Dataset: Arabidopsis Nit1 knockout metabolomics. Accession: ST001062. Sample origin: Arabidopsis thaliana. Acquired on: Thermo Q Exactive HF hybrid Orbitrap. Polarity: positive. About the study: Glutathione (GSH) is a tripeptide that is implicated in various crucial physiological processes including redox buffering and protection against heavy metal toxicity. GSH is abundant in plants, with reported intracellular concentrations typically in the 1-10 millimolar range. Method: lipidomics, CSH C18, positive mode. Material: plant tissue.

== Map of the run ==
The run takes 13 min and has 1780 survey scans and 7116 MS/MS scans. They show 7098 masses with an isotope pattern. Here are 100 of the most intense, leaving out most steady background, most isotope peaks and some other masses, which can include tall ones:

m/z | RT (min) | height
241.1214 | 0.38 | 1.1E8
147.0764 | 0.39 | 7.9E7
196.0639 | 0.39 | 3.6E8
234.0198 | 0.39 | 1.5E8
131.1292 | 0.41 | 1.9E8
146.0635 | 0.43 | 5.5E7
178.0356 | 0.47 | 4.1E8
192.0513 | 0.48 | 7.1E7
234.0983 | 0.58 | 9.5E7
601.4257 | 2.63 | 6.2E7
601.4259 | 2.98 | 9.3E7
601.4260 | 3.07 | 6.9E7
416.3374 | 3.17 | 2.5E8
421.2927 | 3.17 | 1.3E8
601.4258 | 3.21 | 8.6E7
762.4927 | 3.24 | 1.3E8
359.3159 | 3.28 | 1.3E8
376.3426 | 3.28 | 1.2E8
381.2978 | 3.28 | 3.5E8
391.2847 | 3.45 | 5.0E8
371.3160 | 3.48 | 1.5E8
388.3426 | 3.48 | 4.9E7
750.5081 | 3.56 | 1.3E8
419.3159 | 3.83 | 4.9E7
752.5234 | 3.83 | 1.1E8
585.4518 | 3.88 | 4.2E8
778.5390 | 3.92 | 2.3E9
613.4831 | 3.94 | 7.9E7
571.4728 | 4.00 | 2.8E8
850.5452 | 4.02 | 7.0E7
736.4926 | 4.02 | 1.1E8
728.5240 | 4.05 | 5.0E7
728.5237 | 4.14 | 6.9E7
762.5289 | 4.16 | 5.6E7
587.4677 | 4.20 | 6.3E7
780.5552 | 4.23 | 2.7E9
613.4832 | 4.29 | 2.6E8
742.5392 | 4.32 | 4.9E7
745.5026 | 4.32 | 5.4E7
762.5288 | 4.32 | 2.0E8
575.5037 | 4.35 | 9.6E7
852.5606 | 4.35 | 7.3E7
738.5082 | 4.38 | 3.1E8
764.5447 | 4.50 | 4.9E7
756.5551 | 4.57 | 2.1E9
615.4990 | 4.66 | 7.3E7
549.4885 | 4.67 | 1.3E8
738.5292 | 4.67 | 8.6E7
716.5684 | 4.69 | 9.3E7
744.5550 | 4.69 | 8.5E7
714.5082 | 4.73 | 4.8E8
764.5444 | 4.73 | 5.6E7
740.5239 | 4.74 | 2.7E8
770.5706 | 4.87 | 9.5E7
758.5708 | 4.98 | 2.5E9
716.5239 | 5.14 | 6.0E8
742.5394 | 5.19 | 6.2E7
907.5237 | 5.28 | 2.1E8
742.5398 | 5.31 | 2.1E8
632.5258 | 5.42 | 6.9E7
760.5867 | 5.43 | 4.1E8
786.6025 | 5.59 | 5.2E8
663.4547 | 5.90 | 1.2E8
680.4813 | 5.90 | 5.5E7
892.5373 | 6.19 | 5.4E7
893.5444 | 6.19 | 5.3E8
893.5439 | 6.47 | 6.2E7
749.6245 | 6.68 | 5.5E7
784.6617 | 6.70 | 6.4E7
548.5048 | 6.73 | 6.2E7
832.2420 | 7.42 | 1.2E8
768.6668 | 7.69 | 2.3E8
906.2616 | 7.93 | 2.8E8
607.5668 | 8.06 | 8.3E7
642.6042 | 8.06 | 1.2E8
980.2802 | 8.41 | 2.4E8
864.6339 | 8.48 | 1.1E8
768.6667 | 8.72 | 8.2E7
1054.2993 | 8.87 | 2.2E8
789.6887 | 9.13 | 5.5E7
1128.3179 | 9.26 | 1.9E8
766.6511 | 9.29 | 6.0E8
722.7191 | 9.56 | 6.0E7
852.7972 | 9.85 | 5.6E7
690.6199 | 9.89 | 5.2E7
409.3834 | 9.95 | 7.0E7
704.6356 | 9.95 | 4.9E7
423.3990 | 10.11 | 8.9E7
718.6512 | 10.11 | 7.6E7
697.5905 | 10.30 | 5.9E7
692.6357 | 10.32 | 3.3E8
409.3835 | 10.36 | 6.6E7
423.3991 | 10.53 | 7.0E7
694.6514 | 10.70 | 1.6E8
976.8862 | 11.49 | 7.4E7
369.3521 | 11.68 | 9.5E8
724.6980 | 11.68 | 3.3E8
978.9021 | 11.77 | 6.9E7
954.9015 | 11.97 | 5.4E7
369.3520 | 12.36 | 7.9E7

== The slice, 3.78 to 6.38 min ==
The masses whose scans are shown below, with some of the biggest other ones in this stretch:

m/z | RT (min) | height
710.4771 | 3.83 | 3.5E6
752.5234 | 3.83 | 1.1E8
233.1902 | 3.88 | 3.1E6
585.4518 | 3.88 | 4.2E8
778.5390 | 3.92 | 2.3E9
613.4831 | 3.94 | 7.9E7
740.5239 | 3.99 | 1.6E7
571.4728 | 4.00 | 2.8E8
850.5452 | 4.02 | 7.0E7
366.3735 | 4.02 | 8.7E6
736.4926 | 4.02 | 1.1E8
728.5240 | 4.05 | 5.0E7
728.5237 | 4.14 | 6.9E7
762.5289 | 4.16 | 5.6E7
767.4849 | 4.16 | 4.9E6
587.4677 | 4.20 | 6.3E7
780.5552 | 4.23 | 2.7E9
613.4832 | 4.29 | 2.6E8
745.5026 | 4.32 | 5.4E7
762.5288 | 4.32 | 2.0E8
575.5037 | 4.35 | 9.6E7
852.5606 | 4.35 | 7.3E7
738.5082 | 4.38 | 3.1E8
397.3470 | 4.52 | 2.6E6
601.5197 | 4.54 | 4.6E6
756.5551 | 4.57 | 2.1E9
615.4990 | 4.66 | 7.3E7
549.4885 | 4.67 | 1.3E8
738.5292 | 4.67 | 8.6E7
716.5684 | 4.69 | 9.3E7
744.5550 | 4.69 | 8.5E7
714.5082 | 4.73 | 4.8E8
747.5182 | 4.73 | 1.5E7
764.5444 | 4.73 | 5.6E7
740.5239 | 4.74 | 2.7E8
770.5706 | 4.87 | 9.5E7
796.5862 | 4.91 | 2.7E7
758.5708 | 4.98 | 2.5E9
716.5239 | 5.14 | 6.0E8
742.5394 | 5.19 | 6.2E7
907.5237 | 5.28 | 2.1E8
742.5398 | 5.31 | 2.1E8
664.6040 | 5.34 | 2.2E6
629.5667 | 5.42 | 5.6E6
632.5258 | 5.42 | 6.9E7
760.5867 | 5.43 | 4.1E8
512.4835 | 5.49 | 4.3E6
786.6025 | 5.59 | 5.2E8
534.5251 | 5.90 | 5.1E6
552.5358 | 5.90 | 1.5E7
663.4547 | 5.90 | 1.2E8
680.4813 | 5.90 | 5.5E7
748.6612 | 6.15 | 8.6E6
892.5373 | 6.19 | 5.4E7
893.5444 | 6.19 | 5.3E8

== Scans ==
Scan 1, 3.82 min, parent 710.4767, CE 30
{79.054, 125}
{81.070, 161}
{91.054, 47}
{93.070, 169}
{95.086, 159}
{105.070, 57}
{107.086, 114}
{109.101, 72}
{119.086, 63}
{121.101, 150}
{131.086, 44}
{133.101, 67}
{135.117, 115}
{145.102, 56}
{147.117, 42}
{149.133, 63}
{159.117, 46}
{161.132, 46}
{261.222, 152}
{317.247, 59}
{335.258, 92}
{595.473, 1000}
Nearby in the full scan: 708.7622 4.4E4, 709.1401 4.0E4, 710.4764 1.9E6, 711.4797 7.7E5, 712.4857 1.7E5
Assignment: Ion formula C39H69NO8P+; adduct and structure open. Likely class: Glycerophospholipids.
Annotated peaks:
  79.054 C6H7+
  81.070 C6H9+
  91.054 C7H7+
  93.070 C7H9+
  95.086 C7H11+
  105.070 C8H9+
  107.086 C8H11+
  109.101 C8H13+
  119.086 C9H11+
  131.086 C10H11+
  133.101 C10H13+
  135.117 C10H15+
  145.102 C11H13+
  147.117 C11H15+
  149.133 C11H17+
  159.117 C12H15+
  161.132 C12H17+
  261.222 C18H29O+
  317.247 C21H33O2+
  335.258 C21H35O3+
  595.473 C35H66NO4P+•

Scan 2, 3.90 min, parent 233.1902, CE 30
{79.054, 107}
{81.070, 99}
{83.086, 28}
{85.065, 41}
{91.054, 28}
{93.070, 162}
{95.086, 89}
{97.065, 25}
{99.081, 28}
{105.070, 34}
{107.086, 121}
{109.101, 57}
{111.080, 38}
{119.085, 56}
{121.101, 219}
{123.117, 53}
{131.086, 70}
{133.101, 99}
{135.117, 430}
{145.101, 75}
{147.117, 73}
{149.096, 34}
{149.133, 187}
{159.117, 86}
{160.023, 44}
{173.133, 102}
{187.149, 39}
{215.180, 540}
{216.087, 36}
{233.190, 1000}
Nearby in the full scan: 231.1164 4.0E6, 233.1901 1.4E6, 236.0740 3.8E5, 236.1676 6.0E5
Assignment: Ion formula C16H25O+; adduct and structure open.
Annotated peaks:
  79.054 C6H7+
  81.070 C6H9+
  83.086 C6H11+
  85.065 C5H9O+
  91.054 C7H7+
  93.070 C7H9+
  95.086 C7H11+
  97.065 C6H9O+
  99.081 C6H11O+
  105.070 C8H9+
  107.086 C8H11+
  109.101 C8H13+
  111.080 C7H11O+
  119.085 C9H11+
  123.117 C9H15+
  131.086 C10H11+
  133.101 C10H13+
  135.117 C10H15+ (loss of C6H10O)
  145.101 C11H13+ (loss of C5H12O)
  147.117 C11H15+ (loss of C5H10O)
  149.096 C10H13O+ (loss of C6H12)
  149.133 C11H17+ (loss of C5H8O)
  159.117 C12H15+ (loss of C4H10O)
  173.133 C13H17+ (loss of C3H8O)
  187.149 C14H19+ (loss of C2H6O)
  215.180 C16H23+ (loss of H2O)
  233.190 precursor

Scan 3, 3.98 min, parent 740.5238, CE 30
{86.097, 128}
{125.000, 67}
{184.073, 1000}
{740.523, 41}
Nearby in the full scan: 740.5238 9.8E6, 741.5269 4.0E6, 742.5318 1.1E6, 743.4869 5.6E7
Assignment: Likely formula C41H74NO8P ([M+H]+, ion C41H75NO8P+). Likely class: Glycerophospholipids.
Annotated peaks:
  86.097 C5H12N+
  125.000 C2H6O4P+
  184.073 C5H15NO4P+
  740.523 precursor

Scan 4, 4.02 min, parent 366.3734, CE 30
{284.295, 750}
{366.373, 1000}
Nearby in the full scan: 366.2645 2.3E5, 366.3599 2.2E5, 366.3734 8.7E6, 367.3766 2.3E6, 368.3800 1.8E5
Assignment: Likely formula C24H47NO ([M+H]+, ion C24H48NO+).
Annotated peaks:
  284.295 C18H38NO+ (loss of C6H10)
  366.373 precursor
Candidates for C24H47NO [M+H]+, with the chance of each:
  N-cyclohexyloctadecanamide, CCCCCCCCCCCCCCCCCC(=O)NC1CCCCC1: 0.46
  other: 0.54

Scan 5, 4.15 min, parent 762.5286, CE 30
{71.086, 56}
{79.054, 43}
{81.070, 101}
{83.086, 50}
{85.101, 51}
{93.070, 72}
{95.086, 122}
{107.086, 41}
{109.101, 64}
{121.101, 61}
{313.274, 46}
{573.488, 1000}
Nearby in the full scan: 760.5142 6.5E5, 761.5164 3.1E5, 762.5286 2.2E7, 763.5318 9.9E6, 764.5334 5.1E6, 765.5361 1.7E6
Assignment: Lipid: PG 34:3 (C40H73O10P, [M+NH4]+).
Annotated peaks:
  71.086 C5H11+
  79.054 C6H7+
  81.070 C6H9+
  83.086 C6H11+
  85.101 C6H13+
  93.070 C7H9+
  95.086 C7H11+
  107.086 C8H11+
  109.101 C8H13+
  313.274 C19H37O3+
  573.488 C37H65O4+

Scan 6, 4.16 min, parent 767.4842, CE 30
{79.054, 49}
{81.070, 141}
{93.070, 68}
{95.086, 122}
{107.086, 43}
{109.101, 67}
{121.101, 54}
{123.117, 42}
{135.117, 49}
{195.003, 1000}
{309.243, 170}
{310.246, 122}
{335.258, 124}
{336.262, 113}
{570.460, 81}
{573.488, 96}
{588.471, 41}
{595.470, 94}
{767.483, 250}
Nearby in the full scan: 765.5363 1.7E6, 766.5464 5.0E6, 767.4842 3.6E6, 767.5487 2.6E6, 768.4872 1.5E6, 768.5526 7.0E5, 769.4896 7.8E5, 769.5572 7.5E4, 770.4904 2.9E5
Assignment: Appears at about the same time as scan 5, and together they fit one molecule, C40H73O10P, as [M+NH4]+ there and [M+Na]+ here. The ion is then C40H73NaO10P+.
Annotated peaks:
  79.054 C6H7+
  81.070 C6H9+
  93.070 C7H9+
  95.086 C7H11+
  107.086 C8H11+
  109.101 C8H13+
  123.117 C9H15+
  135.117 C10H15+
  195.003 C3H9NaO6P+
  309.243 C19H33O3+
  335.258 C21H35O3+
  573.488 C37H65O4+
  767.483 precursor

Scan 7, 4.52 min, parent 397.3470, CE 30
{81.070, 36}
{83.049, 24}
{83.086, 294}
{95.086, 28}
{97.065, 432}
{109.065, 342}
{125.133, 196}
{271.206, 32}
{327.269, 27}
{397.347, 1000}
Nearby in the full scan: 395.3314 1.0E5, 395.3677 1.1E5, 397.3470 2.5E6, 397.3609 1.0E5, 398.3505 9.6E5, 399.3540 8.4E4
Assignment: Ion formula C28H45O+; adduct and structure open. Likely class: Steroids and steroid derivatives.
Annotated peaks:
  81.070 C6H9+
  83.049 C5H7O+
  83.086 C6H11+
  95.086 C7H11+
  97.065 C6H9O+
  109.065 C7H9O+
  125.133 C9H17+
  271.206 C19H27O+
  327.269 C23H35O+ (loss of C5H10)
  397.347 precursor

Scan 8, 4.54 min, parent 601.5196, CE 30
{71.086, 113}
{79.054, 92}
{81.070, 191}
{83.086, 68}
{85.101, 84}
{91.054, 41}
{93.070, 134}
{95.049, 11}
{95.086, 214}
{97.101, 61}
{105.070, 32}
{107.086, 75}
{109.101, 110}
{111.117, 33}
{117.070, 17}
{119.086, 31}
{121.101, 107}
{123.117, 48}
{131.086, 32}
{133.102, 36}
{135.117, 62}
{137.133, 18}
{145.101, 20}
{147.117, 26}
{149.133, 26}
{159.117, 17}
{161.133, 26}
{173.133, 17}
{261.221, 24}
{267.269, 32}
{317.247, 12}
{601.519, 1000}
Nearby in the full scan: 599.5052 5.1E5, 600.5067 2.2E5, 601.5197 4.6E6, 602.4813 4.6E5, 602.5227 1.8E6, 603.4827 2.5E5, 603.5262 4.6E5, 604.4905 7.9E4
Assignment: Ion formula C39H69O4+; adduct and structure open. Likely class: Glycerolipids.
Annotated peaks:
  71.086 C5H11+
  79.054 C6H7+
  81.070 C6H9+
  83.086 C6H11+
  85.101 C6H13+
  91.054 C7H7+
  93.070 C7H9+
  95.049 C6H7O+
  95.086 C7H11+
  97.101 C7H13+
  105.070 C8H9+
  107.086 C8H11+
  109.101 C8H13+
  111.117 C8H15+
  117.070 C9H9+
  119.086 C9H11+
  123.117 C9H15+
  131.086 C10H11+
  133.102 C10H13+
  135.117 C10H15+
  137.133 C10H17+
  145.101 C11H13+
  147.117 C11H15+
  149.133 C11H17+
  159.117 C12H15+
  161.133 C12H17+
  173.133 C13H17+
  261.221 C18H29O+
  267.269 C18H35O+
  317.247 C21H33O2+
  601.519 precursor

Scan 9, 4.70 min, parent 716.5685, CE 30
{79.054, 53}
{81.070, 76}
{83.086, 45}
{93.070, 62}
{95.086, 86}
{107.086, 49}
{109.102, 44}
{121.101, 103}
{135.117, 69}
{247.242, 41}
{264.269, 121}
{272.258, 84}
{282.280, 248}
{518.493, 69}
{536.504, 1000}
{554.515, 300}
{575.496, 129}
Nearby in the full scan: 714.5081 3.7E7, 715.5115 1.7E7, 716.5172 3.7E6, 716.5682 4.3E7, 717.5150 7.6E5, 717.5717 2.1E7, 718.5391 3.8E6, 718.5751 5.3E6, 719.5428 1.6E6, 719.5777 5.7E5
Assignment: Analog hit: HexCer 34:0;O4 | [M+H]+ | delta -18.0106 | -H2O. 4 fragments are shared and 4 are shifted. Ion formula C40H78NO9+. The formula is firmer than the structure.
Annotated peaks:
  247.242 C18H31+
  264.269 C18H34N+
  272.258 C16H34NO2+
  282.280 C18H36NO+
  518.493 C34H64NO2+
  536.504 C34H66NO3+

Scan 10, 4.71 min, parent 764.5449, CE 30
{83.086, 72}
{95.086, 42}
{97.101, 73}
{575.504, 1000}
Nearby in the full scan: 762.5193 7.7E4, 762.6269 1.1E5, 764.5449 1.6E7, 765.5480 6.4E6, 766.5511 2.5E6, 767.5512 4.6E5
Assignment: Level 3: PG 34:2 | C40H75O10P | [M+NH4]+.
Annotated peaks:
  83.086 C6H11+
  95.086 C7H11+
  97.101 C7H13+
  575.504 C37H67O4+

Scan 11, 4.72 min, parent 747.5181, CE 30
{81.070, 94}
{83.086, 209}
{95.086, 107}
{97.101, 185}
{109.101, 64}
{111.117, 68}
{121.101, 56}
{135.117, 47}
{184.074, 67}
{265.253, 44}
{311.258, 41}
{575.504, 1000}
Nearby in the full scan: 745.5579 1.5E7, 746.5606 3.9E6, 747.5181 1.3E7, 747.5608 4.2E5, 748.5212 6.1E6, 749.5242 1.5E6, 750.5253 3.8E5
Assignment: Elutes with scan 10, and together they fit one molecule, C40H75O10P, as [M+NH4]+ there and [M+H]+ here. So this ion is probably C40H76O10P+.
Annotated peaks:
  81.070 C6H9+
  83.086 C6H11+
  95.086 C7H11+
  97.101 C7H13+
  109.101 C8H13+
  111.117 C8H15+
  135.117 C10H15+
  265.253 C18H33O+
  311.258 C19H35O3+
  575.504 C37H67O4+

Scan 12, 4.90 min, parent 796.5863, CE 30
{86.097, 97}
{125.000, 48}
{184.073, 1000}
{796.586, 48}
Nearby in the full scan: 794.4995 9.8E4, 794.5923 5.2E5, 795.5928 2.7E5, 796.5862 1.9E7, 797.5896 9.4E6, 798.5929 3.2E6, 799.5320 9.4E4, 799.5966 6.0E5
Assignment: Best ion formula, uncertain: C45H83NO8P+.
Annotated peaks:
  86.097 C5H12N+
  125.000 C2H6O4P+
  184.073 C5H15NO4P+
  796.586 precursor

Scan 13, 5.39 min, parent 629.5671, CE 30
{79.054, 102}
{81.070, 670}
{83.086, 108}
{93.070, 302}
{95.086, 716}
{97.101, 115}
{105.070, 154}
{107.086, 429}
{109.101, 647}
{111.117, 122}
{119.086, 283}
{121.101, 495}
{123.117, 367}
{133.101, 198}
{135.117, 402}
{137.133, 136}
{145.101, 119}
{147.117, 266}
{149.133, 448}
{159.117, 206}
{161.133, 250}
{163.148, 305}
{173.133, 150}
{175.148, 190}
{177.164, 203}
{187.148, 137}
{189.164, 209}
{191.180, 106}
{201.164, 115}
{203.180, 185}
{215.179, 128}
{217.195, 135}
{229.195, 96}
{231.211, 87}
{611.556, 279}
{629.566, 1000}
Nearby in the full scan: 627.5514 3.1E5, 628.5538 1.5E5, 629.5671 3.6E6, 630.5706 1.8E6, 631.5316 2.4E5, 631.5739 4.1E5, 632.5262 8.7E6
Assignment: Neutral losses: H2O to 611.556. Ranked ion formulas (unconfirmed): C45H73O+, score 0.89. If right, neutral C45H72O, [M+H]+. Under C45H73O+: assigned ions: 611.556 C45H71+, 231.211 C17H27+, 229.195 C17H25+, 217.195 C16H25+, 215.179 C16H23+, 203.180 C15H23+, 201.164 C15H21+, 191.180 C14H23+, 189.164 C14H21+, 187.148 C14H19+, 177.164 C13H21+, 175.148 C13H19+, 173.133 C13H17+, 163.148 C12H19+, 161.133 C12H17+, 159.117 C12H15+, 149.133 C11H17+, 147.117 C11H15+, 145.101 C11H13+, 137.133 C10H17+, 135.117 C10H15+, 133.101 C10H13+, 123.117 C9H15+, 119.086 C9H11+, 111.117 C8H15+, 109.101 C8H13+, 107.086 C8H11+, 105.070 C8H9+, 97.101 C7H13+, 95.086 C7H11+, 93.070 C7H9+, 83.086 C6H11+, 81.070 C6H9+, 79.054 C6H7+.

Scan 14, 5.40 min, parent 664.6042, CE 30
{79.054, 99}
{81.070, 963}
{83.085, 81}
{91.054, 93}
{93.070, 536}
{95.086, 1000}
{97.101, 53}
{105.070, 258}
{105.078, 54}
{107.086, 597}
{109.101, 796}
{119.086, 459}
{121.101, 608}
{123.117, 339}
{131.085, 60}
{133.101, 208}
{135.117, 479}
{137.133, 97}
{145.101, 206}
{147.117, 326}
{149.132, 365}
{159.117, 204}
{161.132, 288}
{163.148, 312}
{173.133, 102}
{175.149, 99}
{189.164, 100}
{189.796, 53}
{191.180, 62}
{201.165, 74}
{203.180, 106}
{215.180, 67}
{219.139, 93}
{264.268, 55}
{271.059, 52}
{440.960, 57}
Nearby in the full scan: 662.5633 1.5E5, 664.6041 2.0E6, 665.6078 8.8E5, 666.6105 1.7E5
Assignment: Likely formula C45H74O2 ([M+NH4]+, ion C45H78NO2+). Likely class: Prenol lipids.
Annotated peaks:
  79.054 C6H7+
  81.070 C6H9+
  83.085 C6H11+
  91.054 C7H7+
  93.070 C7H9+
  95.086 C7H11+
  97.101 C7H13+
  105.070 C8H9+
  107.086 C8H11+
  109.101 C8H13+
  119.086 C9H11+
  123.117 C9H15+
  131.085 C10H11+
  133.101 C10H13+
  135.117 C10H15+
  137.133 C10H17+
  145.101 C11H13+
  147.117 C11H15+
  149.132 C11H17+
  159.117 C12H15+
  161.132 C12H17+
  163.148 C12H19+
  173.133 C13H17+
  175.149 C13H19+
  189.164 C14H21+
  191.180 C14H23+
  201.165 C15H21+
  203.180 C15H23+
  215.180 C16H23+
  219.139 C14H19O2+
  264.268 C18H34N+
Candidates for C45H74O2 [M+NH4]+, with the chance of each:
  CC(C)=CCCC(C)=CCCC(C)=CCCC(C)C(=O)CCC(C)=CCCC(C)=CCCC(C)=CCCC(C)=CCCC(C)=CCO: 0.05
  CC(=CCCC(C)=CCCC(C)=CCCC(C)=CCCC(C)=CCCC(C)=CCCC(C)=CCCC(C)=CCO)CC=CC(C)(C)O: 0.04
  CC(C)=CCCC(C)=CCCC(C)=CCCC(C)=CCCC(C)=CCCC(C)=CCCC(C)=CCCC(C)=CCCC1(C)OC1CO: 0.04
  CC(C)=CCCC(C)=CCCC(C)=CCCC(C)=CCCC(C)=CCCC1(C)OC1CCC(C)=CCCC(C)=CCCC(C)=CCO: 0.04
  other: 0.83

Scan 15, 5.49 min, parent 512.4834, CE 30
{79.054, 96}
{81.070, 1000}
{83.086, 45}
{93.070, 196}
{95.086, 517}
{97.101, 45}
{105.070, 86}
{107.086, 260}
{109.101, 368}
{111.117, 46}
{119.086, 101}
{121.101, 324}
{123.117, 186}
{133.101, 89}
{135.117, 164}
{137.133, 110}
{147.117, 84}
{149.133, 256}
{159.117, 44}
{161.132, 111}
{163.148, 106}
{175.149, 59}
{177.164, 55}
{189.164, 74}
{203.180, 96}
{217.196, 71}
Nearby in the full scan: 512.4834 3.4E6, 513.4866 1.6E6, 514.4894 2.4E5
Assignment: Ion formula C35H62NO+; adduct and structure open.
Annotated peaks:
  79.054 C6H7+
  81.070 C6H9+
  83.086 C6H11+
  93.070 C7H9+
  95.086 C7H11+
  97.101 C7H13+
  105.070 C8H9+
  107.086 C8H11+
  109.101 C8H13+
  111.117 C8H15+
  119.086 C9H11+
  123.117 C9H15+
  133.101 C10H13+
  135.117 C10H15+
  137.133 C10H17+
  147.117 C11H15+
  149.133 C11H17+
  159.117 C12H15+
  161.132 C12H17+
  163.148 C12H19+
  175.149 C13H19+
  177.164 C13H21+
  189.164 C14H21+
  203.180 C15H23+
  217.196 C16H25+

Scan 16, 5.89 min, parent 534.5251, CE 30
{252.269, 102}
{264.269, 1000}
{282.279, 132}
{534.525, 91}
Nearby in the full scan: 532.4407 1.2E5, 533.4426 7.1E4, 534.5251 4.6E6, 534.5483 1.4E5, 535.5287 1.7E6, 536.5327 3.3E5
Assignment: Ion formula C35H68NO2+; adduct and structure open. Likely class: Sphingolipids.
Annotated peaks:
  252.269 C17H34N+
  264.269 C18H34N+
  282.279 C18H36NO+
  534.525 precursor

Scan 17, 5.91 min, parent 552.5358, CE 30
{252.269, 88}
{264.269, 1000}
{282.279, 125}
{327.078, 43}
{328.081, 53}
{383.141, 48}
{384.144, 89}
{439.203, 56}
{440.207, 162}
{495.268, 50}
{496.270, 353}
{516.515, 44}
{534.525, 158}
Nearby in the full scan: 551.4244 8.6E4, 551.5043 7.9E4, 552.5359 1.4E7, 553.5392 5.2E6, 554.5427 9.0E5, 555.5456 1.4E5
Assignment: Level 3: Cer 18:1;O2/17:0 | C35H69NO3 | [M+H]+.
Annotated peaks:
  252.269 C17H34N+
  264.269 C18H34N+
  282.279 C18H36NO+
  516.515 C35H66NO+ (loss of 2 H2O)
  534.525 C35H68NO2+ (loss of H2O)

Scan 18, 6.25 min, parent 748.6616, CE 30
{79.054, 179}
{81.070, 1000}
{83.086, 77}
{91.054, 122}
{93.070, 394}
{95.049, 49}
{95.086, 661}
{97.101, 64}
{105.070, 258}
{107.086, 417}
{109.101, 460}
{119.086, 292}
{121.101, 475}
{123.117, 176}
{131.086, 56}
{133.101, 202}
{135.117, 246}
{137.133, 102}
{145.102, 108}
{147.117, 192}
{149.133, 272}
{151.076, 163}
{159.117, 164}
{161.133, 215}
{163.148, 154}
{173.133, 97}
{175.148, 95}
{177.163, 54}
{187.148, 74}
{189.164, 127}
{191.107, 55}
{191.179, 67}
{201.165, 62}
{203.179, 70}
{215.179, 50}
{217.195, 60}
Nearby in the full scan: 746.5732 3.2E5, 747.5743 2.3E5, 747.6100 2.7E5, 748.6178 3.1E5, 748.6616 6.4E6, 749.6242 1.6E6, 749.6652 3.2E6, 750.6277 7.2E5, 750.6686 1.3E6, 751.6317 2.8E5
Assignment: Best ion formula, uncertain: C50H86NO3+.
Annotated peaks:
  79.054 C6H7+
  81.070 C6H9+
  83.086 C6H11+
  91.054 C7H7+
  93.070 C7H9+
  95.049 C6H7O+
  95.086 C7H11+
  97.101 C7H13+
  105.070 C8H9+
  107.086 C8H11+
  109.101 C8H13+
  119.086 C9H11+
  123.117 C9H15+
  131.086 C10H11+
  133.101 C10H13+
  135.117 C10H15+
  137.133 C10H17+
  145.102 C11H13+
  147.117 C11H15+
  149.133 C11H17+
  151.076 C9H11O2+
  159.117 C12H15+
  161.133 C12H17+
  163.148 C12H19+
  173.133 C13H17+
  175.148 C13H19+
  177.163 C13H21+
  187.148 C14H19+
  189.164 C14H21+
  191.107 C12H15O2+
  191.179 C14H23+
  201.165 C15H21+
  203.179 C15H23+
  215.179 C16H23+
  217.195 C16H25+

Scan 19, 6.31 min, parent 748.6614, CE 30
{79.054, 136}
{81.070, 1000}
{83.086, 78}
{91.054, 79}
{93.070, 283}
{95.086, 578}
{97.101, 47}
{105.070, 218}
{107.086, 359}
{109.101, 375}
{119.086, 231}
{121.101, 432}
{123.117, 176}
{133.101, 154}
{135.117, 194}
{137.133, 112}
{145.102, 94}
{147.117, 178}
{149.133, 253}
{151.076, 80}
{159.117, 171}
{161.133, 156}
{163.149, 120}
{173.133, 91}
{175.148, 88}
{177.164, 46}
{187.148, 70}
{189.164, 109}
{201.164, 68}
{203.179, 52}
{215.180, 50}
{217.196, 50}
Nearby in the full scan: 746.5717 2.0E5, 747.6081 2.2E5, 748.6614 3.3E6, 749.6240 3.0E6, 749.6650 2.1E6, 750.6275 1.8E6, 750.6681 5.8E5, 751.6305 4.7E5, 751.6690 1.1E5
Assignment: Best ion formula, uncertain: C50H86NO3+.
Annotated peaks:
  79.054 C6H7+
  81.070 C6H9+
  83.086 C6H11+
  91.054 C7H7+
  93.070 C7H9+
  95.086 C7H11+
  97.101 C7H13+
  105.070 C8H9+
  107.086 C8H11+
  109.101 C8H13+
  119.086 C9H11+
  123.117 C9H15+
  133.101 C10H13+
  135.117 C10H15+
  137.133 C10H17+
  145.102 C11H13+
  147.117 C11H15+
  149.133 C11H17+
  151.076 C9H11O2+
  159.117 C12H15+
  161.133 C12H17+
  163.149 C12H19+
  173.133 C13H17+
  175.148 C13H19+
  177.164 C13H21+
  187.148 C14H19+
  189.164 C14H21+
  201.164 C15H21+
  203.179 C15H23+
  215.180 C16H23+
  217.196 C16H25+

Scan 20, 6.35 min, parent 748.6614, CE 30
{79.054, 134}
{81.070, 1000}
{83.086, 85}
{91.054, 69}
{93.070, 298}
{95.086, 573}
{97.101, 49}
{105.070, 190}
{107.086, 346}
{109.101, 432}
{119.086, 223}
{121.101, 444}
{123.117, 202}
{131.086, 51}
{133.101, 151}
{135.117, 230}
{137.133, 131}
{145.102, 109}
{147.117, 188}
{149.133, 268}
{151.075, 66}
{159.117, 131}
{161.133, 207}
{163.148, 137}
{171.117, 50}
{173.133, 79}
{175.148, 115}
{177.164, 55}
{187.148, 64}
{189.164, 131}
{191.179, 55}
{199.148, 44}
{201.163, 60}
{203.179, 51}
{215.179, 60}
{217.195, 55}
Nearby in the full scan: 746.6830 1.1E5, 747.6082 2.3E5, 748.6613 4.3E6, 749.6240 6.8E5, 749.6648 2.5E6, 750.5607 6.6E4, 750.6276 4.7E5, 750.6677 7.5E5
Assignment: Best ion formula, uncertain: C50H86NO3+.
Annotated peaks:
  79.054 C6H7+
  81.070 C6H9+
  83.086 C6H11+
  91.054 C7H7+
  93.070 C7H9+
  95.086 C7H11+
  97.101 C7H13+
  105.070 C8H9+
  107.086 C8H11+
  109.101 C8H13+
  119.086 C9H11+
  123.117 C9H15+
  131.086 C10H11+
  133.101 C10H13+
  135.117 C10H15+
  137.133 C10H17+
  145.102 C11H13+
  147.117 C11H15+
  149.133 C11H17+
  151.075 C9H11O2+
  159.117 C12H15+
  161.133 C12H17+
  163.148 C12H19+
  171.117 C13H15+
  173.133 C13H17+
  175.148 C13H19+
  177.164 C13H21+
  187.148 C14H19+
  189.164 C14H21+
  191.179 C14H23+
  199.148 C15H19+
  201.163 C15H21+
  203.179 C15H23+
  215.179 C16H23+
  217.195 C16H25+

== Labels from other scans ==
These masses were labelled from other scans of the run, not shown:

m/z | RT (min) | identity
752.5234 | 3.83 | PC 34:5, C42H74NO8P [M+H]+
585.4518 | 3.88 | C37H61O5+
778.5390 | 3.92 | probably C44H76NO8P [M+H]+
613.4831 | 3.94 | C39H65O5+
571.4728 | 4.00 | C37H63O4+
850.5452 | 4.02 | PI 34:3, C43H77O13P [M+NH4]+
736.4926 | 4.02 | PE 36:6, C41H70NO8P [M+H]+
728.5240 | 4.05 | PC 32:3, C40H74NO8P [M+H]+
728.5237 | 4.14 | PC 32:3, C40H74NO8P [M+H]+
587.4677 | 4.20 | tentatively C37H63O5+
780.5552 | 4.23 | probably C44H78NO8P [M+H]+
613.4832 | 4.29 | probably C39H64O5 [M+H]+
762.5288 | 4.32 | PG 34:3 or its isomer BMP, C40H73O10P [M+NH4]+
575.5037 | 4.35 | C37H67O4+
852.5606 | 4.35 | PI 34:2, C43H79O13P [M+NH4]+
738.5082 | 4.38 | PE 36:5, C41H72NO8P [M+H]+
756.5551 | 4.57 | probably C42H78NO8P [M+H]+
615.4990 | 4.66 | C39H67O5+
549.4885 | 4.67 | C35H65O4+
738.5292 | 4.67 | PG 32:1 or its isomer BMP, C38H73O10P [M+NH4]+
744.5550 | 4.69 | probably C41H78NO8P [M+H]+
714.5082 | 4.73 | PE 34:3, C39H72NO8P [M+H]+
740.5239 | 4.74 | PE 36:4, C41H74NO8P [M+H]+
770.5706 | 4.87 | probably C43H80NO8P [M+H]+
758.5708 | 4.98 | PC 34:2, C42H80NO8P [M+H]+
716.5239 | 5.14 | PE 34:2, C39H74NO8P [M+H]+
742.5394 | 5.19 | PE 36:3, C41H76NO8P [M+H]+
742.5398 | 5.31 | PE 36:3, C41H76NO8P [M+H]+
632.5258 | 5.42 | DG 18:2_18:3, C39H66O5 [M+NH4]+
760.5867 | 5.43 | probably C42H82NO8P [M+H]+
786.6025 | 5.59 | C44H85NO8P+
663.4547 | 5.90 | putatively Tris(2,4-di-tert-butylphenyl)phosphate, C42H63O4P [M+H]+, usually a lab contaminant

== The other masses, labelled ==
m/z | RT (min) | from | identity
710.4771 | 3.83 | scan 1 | C39H69NO8P+
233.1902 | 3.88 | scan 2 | C16H25O+
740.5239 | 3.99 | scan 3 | probably C41H74NO8P [M+H]+
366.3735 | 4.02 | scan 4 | probably C24H47NO [M+H]+
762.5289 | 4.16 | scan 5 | PG 34:3 or its isomer BMP, C40H73O10P [M+NH4]+
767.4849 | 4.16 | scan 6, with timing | probably [M+Na]+ of the molecule that gives 762.5289 (PG 34:3 or its isomer BMP)
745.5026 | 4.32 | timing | probably [M+H]+ of the molecule that gives 762.5288 (PG 34:3 or its isomer BMP)
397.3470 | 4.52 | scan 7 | C28H45O+
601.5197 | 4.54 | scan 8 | C39H69O4+
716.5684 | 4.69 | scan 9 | C40H78NO9+
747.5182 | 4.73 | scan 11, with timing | probably [M+H]+ of the molecule that gives 764.5444 (PG 34:2 or its isomer BMP)
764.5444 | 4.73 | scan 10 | PG 34:2 or its isomer BMP, C40H75O10P [M+NH4]+
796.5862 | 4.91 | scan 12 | tentatively C45H83NO8P+
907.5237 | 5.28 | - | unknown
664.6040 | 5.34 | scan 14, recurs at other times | probably C45H74O2 [M+NH4]+ (perhaps background, or a peak's tail)
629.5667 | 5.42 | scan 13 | unknown
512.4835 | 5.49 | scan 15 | C35H62NO+
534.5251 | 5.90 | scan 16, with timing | probably [M+H-H2O]+ of the molecule that gives 552.5358 (Cer 18:1;O2/17:0)
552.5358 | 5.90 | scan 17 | Cer 18:1;O2/17:0, C35H69NO3 [M+H]+
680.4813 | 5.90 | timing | probably [M+NH4]+ of the molecule that gives 663.4547 (putatively Tris(2,4-di-tert-butylphenyl)phosphate), usually a lab contaminant
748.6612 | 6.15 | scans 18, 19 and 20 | tentatively C50H86NO3+
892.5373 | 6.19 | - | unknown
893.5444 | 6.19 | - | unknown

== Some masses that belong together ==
- At 4.16 min, 2 masses probably come from one molecule, PG 34:3 or its isomer BMP (C40H73O10P): 762.5289 [M+NH4]+ and 767.4849 [M+Na]+.
- At 4.32 min, 2 masses probably come from one molecule, PG 34:3 or its isomer BMP (C40H73O10P): 762.5288 [M+NH4]+ and 745.5026 [M+H]+.
- At 4.73 min, 2 masses probably come from one molecule, PG 34:2 or its isomer BMP (C40H75O10P): 764.5444 [M+NH4]+ and 747.5182 [M+H]+.
- At 5.90 min, 2 masses probably come from one molecule, Cer 18:1;O2/17:0 (C35H69NO3): 552.5358 [M+H]+ and 534.5251 [M+H-H2O]+.
- At 5.90 min, 2 masses probably come from one molecule, putatively Tris(2,4-di-tert-butylphenyl)phosphate (C42H63O4P), usually a lab contaminant: 663.4547 [M+H]+ and 680.4813 [M+NH4]+.